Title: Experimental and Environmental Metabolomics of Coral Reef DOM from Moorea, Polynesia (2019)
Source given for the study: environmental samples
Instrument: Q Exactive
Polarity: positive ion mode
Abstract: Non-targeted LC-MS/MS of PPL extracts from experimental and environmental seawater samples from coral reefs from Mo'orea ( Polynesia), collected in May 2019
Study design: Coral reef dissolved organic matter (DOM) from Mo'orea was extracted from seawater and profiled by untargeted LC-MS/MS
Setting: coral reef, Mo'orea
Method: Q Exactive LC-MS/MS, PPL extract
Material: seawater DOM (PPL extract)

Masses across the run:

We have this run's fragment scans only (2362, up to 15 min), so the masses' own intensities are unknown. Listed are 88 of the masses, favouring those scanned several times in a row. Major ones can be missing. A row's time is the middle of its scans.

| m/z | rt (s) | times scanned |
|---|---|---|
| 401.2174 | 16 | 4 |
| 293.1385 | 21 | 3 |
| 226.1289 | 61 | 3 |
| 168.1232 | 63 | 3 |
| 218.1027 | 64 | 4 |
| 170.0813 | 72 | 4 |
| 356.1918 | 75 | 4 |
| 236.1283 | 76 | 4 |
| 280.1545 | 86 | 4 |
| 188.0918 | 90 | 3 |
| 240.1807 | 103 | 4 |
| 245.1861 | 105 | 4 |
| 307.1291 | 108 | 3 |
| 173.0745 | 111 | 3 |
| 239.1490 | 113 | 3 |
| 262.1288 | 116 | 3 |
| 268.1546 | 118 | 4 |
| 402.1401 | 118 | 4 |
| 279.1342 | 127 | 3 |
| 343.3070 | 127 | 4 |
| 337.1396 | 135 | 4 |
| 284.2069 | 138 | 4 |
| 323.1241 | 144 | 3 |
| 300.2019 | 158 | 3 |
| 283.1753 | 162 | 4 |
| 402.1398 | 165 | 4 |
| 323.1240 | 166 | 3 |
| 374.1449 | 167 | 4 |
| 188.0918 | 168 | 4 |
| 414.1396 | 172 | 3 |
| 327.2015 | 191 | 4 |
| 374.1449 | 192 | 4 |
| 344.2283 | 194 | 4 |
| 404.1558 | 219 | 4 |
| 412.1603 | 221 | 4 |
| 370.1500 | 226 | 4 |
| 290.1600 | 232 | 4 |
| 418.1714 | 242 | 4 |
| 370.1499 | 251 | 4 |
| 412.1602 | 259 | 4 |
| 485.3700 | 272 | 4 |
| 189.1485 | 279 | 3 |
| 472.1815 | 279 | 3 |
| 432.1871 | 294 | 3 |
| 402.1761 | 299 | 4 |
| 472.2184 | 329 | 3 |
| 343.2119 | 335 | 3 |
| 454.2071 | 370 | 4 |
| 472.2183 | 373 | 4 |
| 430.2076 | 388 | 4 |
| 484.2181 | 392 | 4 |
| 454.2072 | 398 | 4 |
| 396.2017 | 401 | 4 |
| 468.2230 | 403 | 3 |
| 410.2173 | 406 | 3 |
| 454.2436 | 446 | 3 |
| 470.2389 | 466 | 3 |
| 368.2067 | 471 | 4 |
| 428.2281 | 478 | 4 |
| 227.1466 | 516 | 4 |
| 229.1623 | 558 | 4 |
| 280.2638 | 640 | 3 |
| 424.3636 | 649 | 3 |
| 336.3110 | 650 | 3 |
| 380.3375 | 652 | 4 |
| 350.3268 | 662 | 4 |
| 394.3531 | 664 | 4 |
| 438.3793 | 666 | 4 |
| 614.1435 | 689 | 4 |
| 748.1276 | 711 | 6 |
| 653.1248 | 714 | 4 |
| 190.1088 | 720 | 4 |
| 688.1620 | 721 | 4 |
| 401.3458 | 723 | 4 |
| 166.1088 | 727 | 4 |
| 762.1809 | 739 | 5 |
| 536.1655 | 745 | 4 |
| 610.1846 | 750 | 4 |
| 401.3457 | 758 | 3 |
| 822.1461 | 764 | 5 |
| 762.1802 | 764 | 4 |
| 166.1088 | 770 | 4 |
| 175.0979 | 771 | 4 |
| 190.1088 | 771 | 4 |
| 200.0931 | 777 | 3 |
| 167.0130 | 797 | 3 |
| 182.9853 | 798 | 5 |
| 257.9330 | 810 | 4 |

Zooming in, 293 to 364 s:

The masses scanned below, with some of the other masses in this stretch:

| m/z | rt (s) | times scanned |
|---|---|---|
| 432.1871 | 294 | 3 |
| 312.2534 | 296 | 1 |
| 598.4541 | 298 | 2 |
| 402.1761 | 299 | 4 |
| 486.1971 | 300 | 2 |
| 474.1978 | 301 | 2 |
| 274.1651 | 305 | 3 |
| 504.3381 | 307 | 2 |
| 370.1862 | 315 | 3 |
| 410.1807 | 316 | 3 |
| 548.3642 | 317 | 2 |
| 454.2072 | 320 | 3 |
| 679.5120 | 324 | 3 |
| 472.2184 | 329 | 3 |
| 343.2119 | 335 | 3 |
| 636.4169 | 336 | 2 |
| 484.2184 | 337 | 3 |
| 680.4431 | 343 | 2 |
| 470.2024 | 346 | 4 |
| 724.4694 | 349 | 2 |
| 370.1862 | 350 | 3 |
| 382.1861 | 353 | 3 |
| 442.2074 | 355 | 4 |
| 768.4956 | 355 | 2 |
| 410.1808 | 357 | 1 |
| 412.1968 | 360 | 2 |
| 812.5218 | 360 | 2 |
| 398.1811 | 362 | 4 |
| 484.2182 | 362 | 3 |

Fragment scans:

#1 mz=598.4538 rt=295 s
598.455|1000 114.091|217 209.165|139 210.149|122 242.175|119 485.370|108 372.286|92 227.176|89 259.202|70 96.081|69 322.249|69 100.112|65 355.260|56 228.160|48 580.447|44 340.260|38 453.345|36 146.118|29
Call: C31H60N5O6+; most likely C31H59N5O6 as [M+H]+. No structure assigned. Confidence 0.98.
Assigned peaks: 598.455 C31H60N5O6+ precursor; 485.370 C25H49N4O5+; 453.345 C24H45N4O4+; 372.286 C19H38N3O4+; 355.260 C19H35N2O4+; 340.260 C18H34N3O3+; 322.249 C18H32N3O2+; 259.202 C13H27N2O3+; 242.175 C13H24NO3+; 228.160 C12H22NO3+; 227.176 C12H23N2O2+; 210.149 C12H20NO2+; 209.165 C12H21N2O+; 146.118 C7H16NO2+; 114.091 C6H12NO+; 100.112 C6H14N+; 96.081 C6H10N+
Possible structures for C31H59N5O6 [M+H]+ (probability): 0.18 COC(=O)CCCCCNC(=O)CCCCCNC(=O)CCCCCNC(=O)CCCCCNC(=O)CCCCCN (in silico); 0.82 something else

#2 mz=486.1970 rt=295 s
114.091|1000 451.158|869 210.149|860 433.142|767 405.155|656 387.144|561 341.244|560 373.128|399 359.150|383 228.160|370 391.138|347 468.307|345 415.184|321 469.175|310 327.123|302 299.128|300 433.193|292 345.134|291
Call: Ion formula C22H32NO11+; adduct and structure open. Confidence 0.99.
Assigned peaks: 415.184 C19H29NO9+•; 405.155 C21H25O8+; 391.138 C20H23O8+; 387.144 C21H23O7+; 373.128 C20H21O7+; 359.150 C20H23O6+; 345.134 C19H21O6+; 327.123 C19H19O5+; 228.160 C12H22NO3+; 210.149 C12H20NO2+

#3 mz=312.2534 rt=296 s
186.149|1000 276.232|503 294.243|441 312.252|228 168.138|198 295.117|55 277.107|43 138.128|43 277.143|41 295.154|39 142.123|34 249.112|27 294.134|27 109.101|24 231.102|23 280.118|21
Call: C18H34NO3+; most likely C18H33NO3 as [M+H]+. No structure assigned. Confidence 0.86.
Assigned peaks: 312.252 C18H34NO3+ precursor; 294.243 C18H32NO2+; 276.232 C18H30NO+; 186.149 C10H20NO2+; 168.138 C10H18NO+; 138.128 C9H16N+

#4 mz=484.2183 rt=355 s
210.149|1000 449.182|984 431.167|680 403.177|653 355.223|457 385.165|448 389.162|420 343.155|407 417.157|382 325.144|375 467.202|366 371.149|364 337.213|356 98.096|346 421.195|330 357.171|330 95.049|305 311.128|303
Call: Ion formula C23H34NO10+; adduct and structure open. Confidence 0.99.
Assigned peaks: 449.182 C23H29O9+; 421.195 C18H31NO10+•; 417.157 C22H25O8+; 403.177 C22H27O7+; 385.165 C22H25O6+; 371.149 C21H23O6+; 357.171 C21H25O5+; 343.155 C20H23O5+; 325.144 C20H21O4+; 210.149 C12H20NO2+; 95.049 C6H7O+

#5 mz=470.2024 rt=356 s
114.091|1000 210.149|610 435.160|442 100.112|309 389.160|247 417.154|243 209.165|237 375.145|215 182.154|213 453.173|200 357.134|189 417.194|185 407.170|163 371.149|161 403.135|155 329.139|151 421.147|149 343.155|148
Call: Ion formula C22H32NO10+; adduct and structure open. Confidence 0.99.
Assigned peaks: 417.154 C22H25O8+; 407.170 C21H27O8+; 389.160 C21H25O7+; 375.145 C20H23O7+; 371.149 C21H23O6+; 357.134 C20H21O6+; 343.155 C20H23O5+; 329.139 C19H21O5+; 210.149 C12H20NO2+; 182.154 C11H20NO+

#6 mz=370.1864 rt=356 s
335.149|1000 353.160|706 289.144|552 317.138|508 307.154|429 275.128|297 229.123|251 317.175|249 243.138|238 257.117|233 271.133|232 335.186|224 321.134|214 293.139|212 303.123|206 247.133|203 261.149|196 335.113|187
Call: C18H28NO7+; most likely C18H24O7 as [M+NH4]+. No structure assigned. Confidence 0.96.
Assigned peaks: 353.160 C18H25O7+; 335.149 C18H23O6+; 321.134 C17H21O6+; 317.138 C18H21O5+; 307.154 C17H23O5+; 303.123 C17H19O5+; 293.139 C16H21O5+; 289.144 C17H21O4+; 275.128 C16H19O4+; 271.133 C17H19O3+; 261.149 C16H21O3+; 257.117 C16H17O3+; 247.133 C15H19O3+; 243.138 C16H19O2+; 229.123 C15H17O2+

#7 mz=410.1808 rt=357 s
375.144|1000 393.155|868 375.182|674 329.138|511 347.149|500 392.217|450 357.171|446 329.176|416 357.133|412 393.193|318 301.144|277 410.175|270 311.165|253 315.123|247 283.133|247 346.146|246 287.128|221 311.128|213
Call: C20H28NO8+; most likely C20H24O8 as [M+NH4]+. No structure assigned. Confidence 0.94.
Assigned peaks: 393.155 C20H25O8+; 375.144 C20H23O7+; 357.133 C20H21O6+; 347.149 C19H23O6+; 329.138 C19H21O5+; 315.123 C18H19O5+; 311.128 C19H19O4+; 301.144 C18H21O4+; 287.128 C17H19O4+; 283.133 C18H19O3+

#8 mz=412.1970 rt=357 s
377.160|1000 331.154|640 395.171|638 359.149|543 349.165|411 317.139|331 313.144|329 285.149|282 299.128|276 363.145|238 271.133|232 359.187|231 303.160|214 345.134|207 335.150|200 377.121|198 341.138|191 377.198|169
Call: C20H30NO8+; most likely C20H26O8 as [M+NH4]+. No structure assigned. Confidence 0.99.
Assigned peaks: 395.171 C20H27O8+; 377.160 C20H25O7+; 363.145 C19H23O7+; 359.149 C20H23O6+; 349.165 C19H25O6+; 345.134 C19H21O6+; 341.138 C20H21O5+; 335.150 C18H23O6+; 331.154 C19H23O5+; 317.139 C18H21O5+; 313.144 C19H21O4+; 303.160 C18H23O4+; 299.128 C18H19O4+; 285.149 C18H21O3+; 271.133 C17H19O3+

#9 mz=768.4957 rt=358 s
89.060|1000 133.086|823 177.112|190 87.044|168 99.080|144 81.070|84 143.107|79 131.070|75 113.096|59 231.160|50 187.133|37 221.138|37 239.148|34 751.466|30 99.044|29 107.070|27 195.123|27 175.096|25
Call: C34H74NO17+; most likely C34H70O17 as [M+NH4]+. No structure assigned. Confidence 0.92. Likely class: Organooxygen compounds.
Assigned peaks: 231.160 C12H23O4+; 177.112 C8H17O4+; 143.107 C8H15O2+; 133.086 C6H13O3+; 131.070 C6H11O3+; 113.096 C7H13O+; 99.080 C6H11O+; 89.060 C4H9O2+; 87.044 C4H7O2+; 81.070 C6H9+
Possible structures for C34H70O17 [M+NH4]+ (probability): 0.07 CCC(CO)(COCCOCCOCCOCCOCCOCCOCCO)COCCOCCOCCOCCOCCOCCOCCO (in silico); 0.04 CCC(COCCOCCOCCOCCO)(COCCOCCOCCOCCOCCO)COCCOCCOCCOCCOCCO (in silico); 0.89 something else

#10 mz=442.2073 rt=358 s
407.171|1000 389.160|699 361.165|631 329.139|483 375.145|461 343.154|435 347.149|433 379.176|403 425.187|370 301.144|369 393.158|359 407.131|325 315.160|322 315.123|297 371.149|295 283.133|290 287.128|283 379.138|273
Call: C21H32NO9+; most likely C21H28O9 as [M+NH4]+. No structure assigned. Confidence 0.95.
Assigned peaks: 407.171 C21H27O8+; 389.160 C21H25O7+; 379.176 C20H27O7+; 379.138 C19H23O8+; 375.145 C20H23O7+; 371.149 C21H23O6+; 361.165 C20H25O6+; 347.149 C19H23O6+; 343.154 C20H23O5+; 329.139 C19H21O5+; 315.160 C19H23O4+; 315.123 C18H19O5+; 301.144 C18H21O4+; 283.133 C18H19O3+

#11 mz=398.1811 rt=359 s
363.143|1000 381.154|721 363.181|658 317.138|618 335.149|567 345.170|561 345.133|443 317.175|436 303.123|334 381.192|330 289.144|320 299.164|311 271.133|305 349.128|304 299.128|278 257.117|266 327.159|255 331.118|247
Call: C19H28NO8+; most likely C19H24O8 as [M+NH4]+. No structure assigned. Confidence 0.99.
Assigned peaks: 381.154 C19H25O8+; 363.143 C19H23O7+; 349.128 C18H21O7+; 345.133 C19H21O6+; 335.149 C18H23O6+; 331.118 C18H19O6+; 317.138 C18H21O5+; 303.123 C17H19O5+; 299.128 C18H19O4+; 289.144 C17H21O4+; 271.133 C17H19O3+; 257.117 C16H17O3+

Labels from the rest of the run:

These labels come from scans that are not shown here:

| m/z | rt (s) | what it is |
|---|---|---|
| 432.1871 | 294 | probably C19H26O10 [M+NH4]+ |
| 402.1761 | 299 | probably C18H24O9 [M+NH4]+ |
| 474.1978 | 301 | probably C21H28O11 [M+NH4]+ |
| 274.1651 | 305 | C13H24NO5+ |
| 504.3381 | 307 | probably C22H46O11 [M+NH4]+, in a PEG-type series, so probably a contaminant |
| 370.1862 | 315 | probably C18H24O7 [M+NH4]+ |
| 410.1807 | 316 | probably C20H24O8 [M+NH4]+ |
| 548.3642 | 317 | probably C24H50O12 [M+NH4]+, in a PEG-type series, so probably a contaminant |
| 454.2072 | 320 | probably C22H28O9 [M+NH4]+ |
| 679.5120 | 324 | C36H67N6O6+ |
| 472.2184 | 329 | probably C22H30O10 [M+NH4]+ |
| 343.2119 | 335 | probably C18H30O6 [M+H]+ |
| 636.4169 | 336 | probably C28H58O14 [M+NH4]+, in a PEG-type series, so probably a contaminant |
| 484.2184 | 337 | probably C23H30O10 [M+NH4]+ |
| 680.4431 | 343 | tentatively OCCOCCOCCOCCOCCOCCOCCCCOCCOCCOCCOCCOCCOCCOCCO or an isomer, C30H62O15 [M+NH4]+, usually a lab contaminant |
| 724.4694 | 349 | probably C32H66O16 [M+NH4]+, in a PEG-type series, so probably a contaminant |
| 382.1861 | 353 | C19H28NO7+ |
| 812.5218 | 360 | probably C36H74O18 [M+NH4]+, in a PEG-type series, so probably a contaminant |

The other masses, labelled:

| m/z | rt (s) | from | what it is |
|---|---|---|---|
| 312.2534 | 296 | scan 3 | probably C18H33NO3 [M+H]+ |
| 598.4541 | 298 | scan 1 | probably C31H59N5O6 [M+H]+ |
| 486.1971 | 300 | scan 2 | C22H32NO11+ |
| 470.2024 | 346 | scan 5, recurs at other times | C22H32NO10+ (perhaps background, or a peak's tail) |
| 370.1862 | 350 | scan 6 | probably C18H24O7 [M+NH4]+ |
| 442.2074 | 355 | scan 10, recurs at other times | probably C21H28O9 [M+NH4]+ (perhaps background, or a peak's tail) |
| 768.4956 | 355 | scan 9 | probably C34H70O17 [M+NH4]+, in a PEG-type series, so probably a contaminant |
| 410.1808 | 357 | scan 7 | probably C20H24O8 [M+NH4]+ |
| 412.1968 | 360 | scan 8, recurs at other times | probably C20H26O8 [M+NH4]+ (perhaps background, or a peak's tail) |
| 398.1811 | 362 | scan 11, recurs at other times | probably C19H24O8 [M+NH4]+ (perhaps background, or a peak's tail) |
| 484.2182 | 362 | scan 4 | C23H34NO10+ |